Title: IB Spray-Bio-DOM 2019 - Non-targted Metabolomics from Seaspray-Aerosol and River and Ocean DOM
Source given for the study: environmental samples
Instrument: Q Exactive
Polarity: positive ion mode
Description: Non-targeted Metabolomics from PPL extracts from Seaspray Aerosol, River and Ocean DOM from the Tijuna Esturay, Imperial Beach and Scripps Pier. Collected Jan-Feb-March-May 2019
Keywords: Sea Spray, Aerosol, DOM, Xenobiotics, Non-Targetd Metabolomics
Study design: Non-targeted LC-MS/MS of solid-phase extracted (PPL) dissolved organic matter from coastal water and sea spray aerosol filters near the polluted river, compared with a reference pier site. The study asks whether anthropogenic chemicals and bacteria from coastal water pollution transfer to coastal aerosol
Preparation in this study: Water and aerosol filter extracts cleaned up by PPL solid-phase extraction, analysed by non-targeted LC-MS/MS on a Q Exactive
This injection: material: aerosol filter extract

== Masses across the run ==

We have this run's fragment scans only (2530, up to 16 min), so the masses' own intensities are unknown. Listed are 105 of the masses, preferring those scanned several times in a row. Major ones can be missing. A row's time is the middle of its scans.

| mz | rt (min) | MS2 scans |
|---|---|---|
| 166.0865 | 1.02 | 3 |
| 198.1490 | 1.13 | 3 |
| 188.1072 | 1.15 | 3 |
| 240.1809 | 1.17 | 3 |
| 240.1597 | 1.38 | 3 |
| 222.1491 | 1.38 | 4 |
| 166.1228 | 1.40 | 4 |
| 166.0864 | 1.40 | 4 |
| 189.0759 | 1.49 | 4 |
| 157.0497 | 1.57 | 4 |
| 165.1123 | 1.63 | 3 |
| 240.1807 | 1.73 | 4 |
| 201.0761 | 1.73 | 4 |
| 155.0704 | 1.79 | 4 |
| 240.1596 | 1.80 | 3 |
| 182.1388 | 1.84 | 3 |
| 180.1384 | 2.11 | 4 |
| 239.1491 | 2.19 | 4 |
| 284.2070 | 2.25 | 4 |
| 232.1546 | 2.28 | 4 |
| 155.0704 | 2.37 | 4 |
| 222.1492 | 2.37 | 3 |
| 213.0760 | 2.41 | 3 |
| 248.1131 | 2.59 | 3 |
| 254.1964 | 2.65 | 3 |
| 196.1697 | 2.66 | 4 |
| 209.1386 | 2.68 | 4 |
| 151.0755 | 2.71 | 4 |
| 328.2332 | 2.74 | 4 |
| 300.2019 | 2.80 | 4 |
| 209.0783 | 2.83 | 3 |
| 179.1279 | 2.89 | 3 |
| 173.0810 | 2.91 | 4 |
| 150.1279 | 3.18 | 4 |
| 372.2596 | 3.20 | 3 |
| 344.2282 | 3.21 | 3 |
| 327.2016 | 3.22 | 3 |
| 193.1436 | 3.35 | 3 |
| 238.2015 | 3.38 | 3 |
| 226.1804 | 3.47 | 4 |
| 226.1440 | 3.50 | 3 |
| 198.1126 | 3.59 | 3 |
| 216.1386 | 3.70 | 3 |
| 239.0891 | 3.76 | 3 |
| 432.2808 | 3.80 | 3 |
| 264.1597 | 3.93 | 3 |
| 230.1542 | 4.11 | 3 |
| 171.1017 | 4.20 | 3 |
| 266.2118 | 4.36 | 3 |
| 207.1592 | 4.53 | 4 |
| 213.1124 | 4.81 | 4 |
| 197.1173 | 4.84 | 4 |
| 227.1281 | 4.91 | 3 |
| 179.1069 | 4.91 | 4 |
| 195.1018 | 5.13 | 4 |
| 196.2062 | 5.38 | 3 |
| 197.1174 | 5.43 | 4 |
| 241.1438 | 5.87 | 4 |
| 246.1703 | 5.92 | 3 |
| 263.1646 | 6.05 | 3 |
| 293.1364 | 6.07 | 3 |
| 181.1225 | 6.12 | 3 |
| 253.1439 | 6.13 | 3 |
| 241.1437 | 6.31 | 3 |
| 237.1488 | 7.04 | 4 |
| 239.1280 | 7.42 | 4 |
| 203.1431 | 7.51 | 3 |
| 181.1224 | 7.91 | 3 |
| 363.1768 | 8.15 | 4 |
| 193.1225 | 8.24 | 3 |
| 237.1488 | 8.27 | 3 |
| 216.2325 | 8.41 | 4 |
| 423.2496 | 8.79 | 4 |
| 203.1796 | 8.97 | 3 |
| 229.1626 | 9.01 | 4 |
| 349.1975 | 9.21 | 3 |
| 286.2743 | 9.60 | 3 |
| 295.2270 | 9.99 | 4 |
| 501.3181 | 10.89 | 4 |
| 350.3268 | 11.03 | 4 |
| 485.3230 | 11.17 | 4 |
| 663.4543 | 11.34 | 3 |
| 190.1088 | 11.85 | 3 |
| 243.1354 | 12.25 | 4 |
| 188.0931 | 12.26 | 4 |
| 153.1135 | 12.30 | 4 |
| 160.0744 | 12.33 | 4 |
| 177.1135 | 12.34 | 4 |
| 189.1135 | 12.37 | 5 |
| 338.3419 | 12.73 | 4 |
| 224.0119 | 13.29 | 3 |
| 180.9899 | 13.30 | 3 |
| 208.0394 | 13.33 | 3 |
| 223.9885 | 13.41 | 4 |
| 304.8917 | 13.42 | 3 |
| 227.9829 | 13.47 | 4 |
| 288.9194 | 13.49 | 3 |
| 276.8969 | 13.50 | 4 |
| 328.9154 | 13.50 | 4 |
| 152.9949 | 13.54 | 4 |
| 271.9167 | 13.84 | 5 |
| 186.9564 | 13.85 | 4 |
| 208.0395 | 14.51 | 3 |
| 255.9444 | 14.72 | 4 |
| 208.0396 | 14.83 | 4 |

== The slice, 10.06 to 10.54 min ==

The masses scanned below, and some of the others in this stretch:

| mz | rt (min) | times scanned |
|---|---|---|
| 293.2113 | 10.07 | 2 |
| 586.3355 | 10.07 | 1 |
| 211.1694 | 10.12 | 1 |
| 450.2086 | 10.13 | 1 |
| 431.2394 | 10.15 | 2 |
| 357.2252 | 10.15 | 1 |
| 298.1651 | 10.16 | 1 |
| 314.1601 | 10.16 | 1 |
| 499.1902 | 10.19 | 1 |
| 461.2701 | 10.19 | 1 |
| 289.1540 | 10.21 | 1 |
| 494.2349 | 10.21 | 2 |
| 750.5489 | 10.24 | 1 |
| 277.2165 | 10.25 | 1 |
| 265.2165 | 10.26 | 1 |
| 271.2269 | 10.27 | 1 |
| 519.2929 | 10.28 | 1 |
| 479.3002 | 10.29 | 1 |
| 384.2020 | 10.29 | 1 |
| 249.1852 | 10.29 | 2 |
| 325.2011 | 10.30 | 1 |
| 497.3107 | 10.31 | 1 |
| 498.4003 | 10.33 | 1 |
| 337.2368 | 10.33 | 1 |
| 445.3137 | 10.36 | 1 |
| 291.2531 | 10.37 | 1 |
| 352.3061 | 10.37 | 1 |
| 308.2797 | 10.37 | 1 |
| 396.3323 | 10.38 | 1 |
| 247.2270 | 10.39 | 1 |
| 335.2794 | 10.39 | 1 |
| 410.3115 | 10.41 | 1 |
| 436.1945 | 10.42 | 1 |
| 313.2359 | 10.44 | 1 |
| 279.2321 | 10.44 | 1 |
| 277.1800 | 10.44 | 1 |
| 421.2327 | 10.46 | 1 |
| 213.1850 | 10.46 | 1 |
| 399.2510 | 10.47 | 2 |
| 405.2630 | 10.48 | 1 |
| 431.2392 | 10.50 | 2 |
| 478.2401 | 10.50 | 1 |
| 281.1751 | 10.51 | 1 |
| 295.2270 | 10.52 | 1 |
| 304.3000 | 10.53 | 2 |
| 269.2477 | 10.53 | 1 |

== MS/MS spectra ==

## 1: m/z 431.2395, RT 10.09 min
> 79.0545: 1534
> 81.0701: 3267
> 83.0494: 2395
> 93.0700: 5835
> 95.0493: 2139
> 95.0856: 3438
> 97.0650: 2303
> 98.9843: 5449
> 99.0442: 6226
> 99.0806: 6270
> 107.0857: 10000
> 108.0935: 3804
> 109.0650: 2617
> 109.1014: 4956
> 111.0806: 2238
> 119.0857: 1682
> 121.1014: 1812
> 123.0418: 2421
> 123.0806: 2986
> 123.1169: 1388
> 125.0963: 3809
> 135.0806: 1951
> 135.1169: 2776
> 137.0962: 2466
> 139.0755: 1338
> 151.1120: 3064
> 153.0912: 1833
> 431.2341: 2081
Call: By mass alone: 109.1014 C8H13+, 107.0857 C8H11+, 99.0806 C6H11O+, 99.0442 C5H7O2+, 93.0700 C7H9+. Candidate ion formulas, none certain: C20H35N2O8+ 0.50. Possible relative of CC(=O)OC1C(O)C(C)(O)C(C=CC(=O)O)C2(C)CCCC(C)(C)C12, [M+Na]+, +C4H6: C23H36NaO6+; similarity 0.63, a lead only.

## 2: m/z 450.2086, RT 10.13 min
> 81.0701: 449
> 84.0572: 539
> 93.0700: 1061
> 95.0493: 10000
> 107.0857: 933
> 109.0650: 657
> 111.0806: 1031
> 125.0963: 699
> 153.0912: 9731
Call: By mass alone: 153.0912 C9H13O2+, 111.0806 C7H11O+, 107.0857 C8H11+, 95.0493 C6H7O+, 93.0700 C7H9+.

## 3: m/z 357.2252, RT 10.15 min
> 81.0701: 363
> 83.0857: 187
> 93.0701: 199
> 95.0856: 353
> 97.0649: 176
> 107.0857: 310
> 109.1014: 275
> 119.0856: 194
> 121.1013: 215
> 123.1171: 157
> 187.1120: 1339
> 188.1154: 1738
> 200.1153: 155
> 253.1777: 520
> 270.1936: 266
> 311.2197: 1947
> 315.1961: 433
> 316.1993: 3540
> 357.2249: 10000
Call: Neutral losses: CH2O2 to 311.2197. Tentative composition C17H34NaO6+. This ion alone may not settle the call.

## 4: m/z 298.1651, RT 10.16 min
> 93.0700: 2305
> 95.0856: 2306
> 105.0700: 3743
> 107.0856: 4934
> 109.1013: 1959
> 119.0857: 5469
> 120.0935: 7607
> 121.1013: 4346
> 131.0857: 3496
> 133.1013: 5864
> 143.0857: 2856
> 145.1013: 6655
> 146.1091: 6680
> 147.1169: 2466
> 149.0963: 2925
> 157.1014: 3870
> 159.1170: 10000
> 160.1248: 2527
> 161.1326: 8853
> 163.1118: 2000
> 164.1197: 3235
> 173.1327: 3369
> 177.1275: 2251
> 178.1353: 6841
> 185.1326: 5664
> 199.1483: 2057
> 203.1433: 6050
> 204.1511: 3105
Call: Neutral losses: C8H13NO5 to 95.0856. Tentative composition C15H24NO5+. (p = 0.82)

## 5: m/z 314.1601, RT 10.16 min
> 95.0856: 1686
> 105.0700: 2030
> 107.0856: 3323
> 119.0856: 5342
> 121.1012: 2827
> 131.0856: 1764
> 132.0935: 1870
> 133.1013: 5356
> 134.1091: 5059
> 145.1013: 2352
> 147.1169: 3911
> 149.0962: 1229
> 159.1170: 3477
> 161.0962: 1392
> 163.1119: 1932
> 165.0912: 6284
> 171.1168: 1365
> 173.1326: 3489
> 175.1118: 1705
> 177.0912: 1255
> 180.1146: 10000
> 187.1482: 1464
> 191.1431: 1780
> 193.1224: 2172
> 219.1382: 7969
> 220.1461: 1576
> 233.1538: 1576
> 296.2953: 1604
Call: C15H24NO6+; most likely C15H20O6 as [M+NH4]+. No structure assigned. (p = 0.76)

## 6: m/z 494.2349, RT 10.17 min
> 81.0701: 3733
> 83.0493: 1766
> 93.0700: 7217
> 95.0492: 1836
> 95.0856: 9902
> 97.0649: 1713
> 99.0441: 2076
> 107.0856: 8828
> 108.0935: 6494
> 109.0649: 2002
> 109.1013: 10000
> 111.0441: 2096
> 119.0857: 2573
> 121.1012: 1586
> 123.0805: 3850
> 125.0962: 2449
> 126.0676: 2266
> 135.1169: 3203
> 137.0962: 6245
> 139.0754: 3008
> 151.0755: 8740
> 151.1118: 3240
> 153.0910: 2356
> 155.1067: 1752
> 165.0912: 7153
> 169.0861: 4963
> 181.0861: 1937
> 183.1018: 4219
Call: By mass alone: 151.0755 C9H11O2+, 109.1013 C8H13+, 107.0856 C8H11+, 95.0856 C7H11+, 93.0700 C7H9+. Candidate ion formulas, none certain: C20H36N3O11+ 0.21.

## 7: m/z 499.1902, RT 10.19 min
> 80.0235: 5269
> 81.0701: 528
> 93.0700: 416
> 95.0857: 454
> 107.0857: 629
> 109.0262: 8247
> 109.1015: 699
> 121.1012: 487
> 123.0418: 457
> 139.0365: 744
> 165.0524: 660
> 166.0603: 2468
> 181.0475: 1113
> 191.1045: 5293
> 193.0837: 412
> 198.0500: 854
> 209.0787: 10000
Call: By mass alone: 109.1015 C8H13+, 107.0857 C8H11+, 81.0701 C6H9+.

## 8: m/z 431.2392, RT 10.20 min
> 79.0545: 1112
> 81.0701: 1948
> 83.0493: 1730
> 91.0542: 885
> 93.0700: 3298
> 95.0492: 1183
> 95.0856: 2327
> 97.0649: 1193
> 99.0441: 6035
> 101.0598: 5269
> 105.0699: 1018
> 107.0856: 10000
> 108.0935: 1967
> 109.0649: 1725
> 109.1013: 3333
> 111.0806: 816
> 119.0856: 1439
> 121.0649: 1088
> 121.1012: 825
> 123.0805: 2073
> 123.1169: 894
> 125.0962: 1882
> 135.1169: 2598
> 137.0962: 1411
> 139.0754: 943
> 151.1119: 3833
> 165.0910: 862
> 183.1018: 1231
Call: By mass alone: 151.1119 C10H15O+, 109.1013 C8H13+, 107.0856 C8H11+, 101.0598 C5H9O2+, 99.0441 C5H7O2+. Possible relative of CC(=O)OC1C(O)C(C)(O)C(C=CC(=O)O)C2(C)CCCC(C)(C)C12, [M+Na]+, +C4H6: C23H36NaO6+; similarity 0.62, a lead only.

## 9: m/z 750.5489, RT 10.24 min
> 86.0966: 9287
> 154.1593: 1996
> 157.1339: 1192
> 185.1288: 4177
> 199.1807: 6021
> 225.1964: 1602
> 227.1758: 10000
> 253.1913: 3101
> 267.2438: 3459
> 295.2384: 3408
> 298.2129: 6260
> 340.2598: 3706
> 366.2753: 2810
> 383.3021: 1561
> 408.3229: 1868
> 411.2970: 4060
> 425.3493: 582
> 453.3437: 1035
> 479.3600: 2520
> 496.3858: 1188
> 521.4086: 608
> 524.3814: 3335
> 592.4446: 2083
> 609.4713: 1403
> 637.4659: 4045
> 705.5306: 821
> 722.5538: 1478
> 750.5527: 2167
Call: C39H72N7O7+; most likely C39H71N7O7 as [M+H]+. No structure assigned. (p = 0.99).
Chance of each structure for C39H71N7O7 [M+H]+:
- 13% CC(C)CC1NC(=O)C(C)NC(=O)C(CC(C)C)NC(=O)C(CC(C)C)NC(=O)C(CC(C)C)NC(=O)C(CC(C)C)NC(=O)C(CC(C)C)NC1=O (in silico)
- 87% something else

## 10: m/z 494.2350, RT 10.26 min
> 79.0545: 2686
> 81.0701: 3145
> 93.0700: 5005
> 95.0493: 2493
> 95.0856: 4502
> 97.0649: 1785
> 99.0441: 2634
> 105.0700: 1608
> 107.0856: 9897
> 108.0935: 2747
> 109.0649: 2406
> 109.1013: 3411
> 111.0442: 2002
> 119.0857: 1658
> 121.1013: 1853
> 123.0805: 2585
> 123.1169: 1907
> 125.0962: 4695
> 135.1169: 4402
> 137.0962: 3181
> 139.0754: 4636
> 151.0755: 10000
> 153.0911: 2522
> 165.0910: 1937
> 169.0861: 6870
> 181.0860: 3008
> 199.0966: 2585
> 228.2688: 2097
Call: By mass alone: 169.0861 C9H13O3+, 151.0755 C9H11O2+, 125.0962 C8H13O+, 107.0856 C8H11+, 93.0700 C7H9+. Candidate ion formulas, none certain: C20H36N3O11+ 0.23.

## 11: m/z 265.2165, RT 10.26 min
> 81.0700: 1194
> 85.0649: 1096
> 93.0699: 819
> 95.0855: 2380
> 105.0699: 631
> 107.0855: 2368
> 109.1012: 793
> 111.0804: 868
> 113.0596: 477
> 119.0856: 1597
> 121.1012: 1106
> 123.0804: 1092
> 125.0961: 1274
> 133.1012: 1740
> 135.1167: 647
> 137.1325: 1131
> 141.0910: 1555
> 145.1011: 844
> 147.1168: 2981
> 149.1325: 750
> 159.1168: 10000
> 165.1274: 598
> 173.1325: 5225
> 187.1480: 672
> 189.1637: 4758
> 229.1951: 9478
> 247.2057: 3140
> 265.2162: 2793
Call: Neutral losses: H2O to 247.2057, 2 H2O to 229.1951. Composition C17H29O2+; not identified further. (p = 0.99)

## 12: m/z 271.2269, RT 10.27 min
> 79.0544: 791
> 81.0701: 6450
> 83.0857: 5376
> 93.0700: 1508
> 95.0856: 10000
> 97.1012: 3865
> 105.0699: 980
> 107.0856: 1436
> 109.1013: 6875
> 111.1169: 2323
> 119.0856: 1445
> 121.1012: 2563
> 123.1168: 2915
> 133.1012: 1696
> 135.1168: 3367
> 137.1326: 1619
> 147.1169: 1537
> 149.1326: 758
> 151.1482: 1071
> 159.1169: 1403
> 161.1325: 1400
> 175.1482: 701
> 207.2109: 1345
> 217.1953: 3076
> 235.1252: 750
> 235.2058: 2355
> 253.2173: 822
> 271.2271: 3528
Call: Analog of 8-hydroxy-8-(3-octyloxiran-2-yl)octanoic acid (CCCCCCCCC1OC1C(O)CCCCCCC(=O)O); mass difference -44.0262, -C2H4O. Ion C16H31O3+, neutral C16H30O3. The formula is firmer than the structure.

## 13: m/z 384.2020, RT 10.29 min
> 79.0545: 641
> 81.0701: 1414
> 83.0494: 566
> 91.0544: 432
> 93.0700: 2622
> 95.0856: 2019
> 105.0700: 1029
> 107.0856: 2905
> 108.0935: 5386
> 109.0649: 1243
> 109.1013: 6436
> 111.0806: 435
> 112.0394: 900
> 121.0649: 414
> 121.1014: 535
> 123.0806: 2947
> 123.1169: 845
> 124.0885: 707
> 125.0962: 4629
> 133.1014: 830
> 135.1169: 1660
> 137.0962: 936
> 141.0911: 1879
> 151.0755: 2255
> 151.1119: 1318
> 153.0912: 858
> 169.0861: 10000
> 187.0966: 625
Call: Tentative composition C19H30NO7+. (p = 0.84)

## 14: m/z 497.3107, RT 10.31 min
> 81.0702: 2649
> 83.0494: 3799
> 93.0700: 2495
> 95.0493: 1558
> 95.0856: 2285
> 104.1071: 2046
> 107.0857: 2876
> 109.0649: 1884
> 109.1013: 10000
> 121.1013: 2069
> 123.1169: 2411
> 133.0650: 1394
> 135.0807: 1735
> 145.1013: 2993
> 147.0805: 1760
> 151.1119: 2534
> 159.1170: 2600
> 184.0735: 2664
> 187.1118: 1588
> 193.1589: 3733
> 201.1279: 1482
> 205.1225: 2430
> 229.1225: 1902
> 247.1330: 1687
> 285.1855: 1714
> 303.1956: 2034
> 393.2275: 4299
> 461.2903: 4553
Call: Composition C27H45O8+; not identified further. (p = 0.98)

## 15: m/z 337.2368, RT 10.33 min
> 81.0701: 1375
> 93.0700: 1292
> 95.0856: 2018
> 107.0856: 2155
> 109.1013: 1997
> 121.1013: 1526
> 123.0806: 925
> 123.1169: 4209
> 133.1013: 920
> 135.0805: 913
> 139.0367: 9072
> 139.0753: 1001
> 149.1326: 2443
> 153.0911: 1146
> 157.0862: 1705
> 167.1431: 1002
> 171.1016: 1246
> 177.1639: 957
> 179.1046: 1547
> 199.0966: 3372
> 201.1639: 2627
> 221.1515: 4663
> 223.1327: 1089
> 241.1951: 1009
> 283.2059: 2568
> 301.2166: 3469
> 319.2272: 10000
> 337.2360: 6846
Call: Composition C20H33O4+; not identified further. (p = 1.00)

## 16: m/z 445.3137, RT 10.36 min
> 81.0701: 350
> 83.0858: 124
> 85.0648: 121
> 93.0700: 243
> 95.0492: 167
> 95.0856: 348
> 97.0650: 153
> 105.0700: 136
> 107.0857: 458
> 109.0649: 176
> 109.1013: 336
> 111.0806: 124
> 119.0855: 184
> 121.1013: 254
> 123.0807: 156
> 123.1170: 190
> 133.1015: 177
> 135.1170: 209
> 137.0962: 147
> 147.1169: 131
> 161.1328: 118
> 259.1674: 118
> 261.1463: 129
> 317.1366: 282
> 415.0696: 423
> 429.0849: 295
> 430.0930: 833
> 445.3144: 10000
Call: Composition C22H46NaO7+; not identified further. This ion alone may not settle the call. (p = 0.98)

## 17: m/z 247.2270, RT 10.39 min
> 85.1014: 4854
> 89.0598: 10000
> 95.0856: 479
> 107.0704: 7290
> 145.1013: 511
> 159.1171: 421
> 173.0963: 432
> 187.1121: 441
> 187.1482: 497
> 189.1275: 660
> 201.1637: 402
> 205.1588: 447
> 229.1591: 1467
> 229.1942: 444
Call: C14H31O3+; most likely C14H30O3 as [M+H]+. No structure assigned. (p = 0.98).
Chance of each structure for C14H30O3 [M+H]+:
- 37% 2-(2-decoxyethoxy)ethanol, CCCCCCCCCCOCCOCCO
- 63% something else

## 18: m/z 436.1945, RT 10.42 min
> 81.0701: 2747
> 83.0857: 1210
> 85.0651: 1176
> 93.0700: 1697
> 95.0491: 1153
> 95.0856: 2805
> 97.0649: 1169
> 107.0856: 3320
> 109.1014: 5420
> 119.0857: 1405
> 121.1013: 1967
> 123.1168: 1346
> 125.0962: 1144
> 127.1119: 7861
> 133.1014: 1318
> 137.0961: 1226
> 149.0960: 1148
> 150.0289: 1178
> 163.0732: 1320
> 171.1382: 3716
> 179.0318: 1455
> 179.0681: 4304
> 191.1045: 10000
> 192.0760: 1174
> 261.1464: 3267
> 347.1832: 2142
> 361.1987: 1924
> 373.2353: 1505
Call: By mass alone: 171.1382 C10H19O2+, 127.1119 C8H15O+, 109.1014 C8H13+, 107.0856 C8H11+, 95.0856 C7H11+. Candidate ion formulas, none certain: C20H31NNaO8+ 0.20.

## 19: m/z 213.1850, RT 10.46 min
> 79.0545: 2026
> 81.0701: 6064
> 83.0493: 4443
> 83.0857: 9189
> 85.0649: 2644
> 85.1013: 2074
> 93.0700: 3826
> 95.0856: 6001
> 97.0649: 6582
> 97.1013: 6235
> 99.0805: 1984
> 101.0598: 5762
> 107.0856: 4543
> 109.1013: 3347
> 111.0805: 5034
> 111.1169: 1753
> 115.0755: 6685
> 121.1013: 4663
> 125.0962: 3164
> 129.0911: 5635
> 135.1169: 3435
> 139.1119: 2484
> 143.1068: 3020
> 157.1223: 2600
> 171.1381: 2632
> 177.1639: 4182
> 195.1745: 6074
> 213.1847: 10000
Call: C13H24O2, [M+H]+: delta-Tridecalactone or an isomer (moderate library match). CCCCCCCCC1CCCC(=O)O1

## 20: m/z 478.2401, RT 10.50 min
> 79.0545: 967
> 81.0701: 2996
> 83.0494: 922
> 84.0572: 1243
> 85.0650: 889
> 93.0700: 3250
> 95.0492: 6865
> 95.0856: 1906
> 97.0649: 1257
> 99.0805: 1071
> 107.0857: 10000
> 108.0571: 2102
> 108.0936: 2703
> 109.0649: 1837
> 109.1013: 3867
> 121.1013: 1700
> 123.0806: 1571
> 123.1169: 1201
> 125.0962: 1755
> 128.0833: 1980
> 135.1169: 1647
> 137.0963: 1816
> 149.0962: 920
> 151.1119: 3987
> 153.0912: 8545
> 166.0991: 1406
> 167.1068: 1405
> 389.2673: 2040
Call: Tentative composition C20H36N3O10+. This spectrum alone may not be enough to confirm it. (p = 0.54)

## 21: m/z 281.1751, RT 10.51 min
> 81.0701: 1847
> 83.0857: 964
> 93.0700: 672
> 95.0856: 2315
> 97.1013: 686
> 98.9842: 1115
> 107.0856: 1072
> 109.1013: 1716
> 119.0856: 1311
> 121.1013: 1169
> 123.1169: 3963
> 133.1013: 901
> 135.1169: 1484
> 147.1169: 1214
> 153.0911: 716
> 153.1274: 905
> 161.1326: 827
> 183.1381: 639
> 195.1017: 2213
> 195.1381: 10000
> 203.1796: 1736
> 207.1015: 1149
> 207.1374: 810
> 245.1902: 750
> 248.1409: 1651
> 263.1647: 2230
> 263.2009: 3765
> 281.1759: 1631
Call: Neutral losses: H2O to 263.1647, C6H10O4 to 135.1169. C16H25O4+; most likely C16H24O4 as [M+H]+. No structure assigned. (p = 0.76)

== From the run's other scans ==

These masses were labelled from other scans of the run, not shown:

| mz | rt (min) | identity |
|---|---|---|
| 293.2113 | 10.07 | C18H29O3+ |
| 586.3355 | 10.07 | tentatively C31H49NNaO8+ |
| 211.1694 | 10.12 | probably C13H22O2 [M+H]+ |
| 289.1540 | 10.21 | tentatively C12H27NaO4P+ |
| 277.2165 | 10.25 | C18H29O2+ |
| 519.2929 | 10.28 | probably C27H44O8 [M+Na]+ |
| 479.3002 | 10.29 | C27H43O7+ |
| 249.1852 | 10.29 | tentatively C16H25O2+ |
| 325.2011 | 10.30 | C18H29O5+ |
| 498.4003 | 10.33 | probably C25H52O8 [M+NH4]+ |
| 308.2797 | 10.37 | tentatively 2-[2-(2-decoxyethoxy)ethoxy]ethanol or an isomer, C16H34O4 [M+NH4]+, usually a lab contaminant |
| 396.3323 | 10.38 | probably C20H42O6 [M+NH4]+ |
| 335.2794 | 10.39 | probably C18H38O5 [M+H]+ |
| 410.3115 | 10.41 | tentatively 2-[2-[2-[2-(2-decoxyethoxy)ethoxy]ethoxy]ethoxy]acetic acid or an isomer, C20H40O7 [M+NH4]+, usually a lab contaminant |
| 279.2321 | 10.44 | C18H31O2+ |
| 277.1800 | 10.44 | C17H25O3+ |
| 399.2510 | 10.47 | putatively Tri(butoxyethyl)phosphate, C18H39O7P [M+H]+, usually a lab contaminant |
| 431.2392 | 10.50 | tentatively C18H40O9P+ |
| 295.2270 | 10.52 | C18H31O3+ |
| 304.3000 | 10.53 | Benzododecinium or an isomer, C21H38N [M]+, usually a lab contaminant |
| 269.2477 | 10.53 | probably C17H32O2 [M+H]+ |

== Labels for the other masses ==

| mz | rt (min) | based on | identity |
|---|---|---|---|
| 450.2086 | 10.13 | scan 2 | unknown |
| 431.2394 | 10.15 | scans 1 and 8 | unknown |
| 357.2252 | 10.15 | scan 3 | tentatively C17H34NaO6+ |
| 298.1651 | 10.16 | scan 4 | tentatively C15H24NO5+ |
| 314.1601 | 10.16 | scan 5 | probably C15H20O6 [M+NH4]+ |
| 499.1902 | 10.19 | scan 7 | unknown |
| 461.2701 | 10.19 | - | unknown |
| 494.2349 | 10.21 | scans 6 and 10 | unknown |
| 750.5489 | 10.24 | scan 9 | probably C39H71N7O7 [M+H]+ |
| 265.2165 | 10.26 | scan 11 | C17H29O2+ |
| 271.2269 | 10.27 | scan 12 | C16H31O3+ |
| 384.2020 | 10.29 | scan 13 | tentatively C19H30NO7+ |
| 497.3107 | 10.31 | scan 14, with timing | probably [M+H]+ of the molecule that gives 519.2929 (C27H44O8) |
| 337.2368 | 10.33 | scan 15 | C20H33O4+ |
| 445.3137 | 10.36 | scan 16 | probably C22H46NaO7+ |
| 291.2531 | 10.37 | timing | probably [M+H]+ of the molecule that gives 308.2797 (tentatively 2-[2-(2-decoxyethoxy)ethoxy]ethanol or an isomer), usually a lab contaminant |
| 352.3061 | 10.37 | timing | probably [M+NH4]+ of the molecule that gives 335.2794 (C18H38O5) |
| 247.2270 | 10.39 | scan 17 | probably C14H30O3 [M+H]+ |
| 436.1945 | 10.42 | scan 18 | unknown |
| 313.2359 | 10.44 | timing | probably [M+Na]+ of the molecule that gives 308.2797 (tentatively 2-[2-(2-decoxyethoxy)ethoxy]ethanol or an isomer), usually a lab contaminant |
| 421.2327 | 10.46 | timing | probably [M+Na]+ of the molecule that gives 399.2510 (putatively Tri(butoxyethyl)phosphate), usually a lab contaminant |
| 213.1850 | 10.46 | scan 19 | tentatively delta-Tridecalactone or an isomer, C13H24O2 [M+H]+ |
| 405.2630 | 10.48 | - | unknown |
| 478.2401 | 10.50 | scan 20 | tentatively C20H36N3O10+ |
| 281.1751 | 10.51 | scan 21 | probably C16H24O4 [M+H]+ |

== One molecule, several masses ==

- At 10.28 min, 2 masses probably come from one molecule, C27H44O8: 519.2929 [M+Na]+ and 497.3107 [M+H]+.
- At 10.37 min, 3 masses probably come from one molecule, tentatively 2-[2-(2-decoxyethoxy)ethoxy]ethanol or an isomer (C16H34O4), usually a lab contaminant: 308.2797 [M+NH4]+, 291.2531 [M+H]+ and 313.2359 [M+Na]+.
- At 10.39 min, 2 masses probably come from one molecule, C18H38O5: 335.2794 [M+H]+ and 352.3061 [M+NH4]+.
- At 10.47 min, 2 masses probably come from one molecule, putatively Tri(butoxyethyl)phosphate (C18H39O7P), usually a lab contaminant: 399.2510 [M+H]+ and 421.2327 [M+Na]+.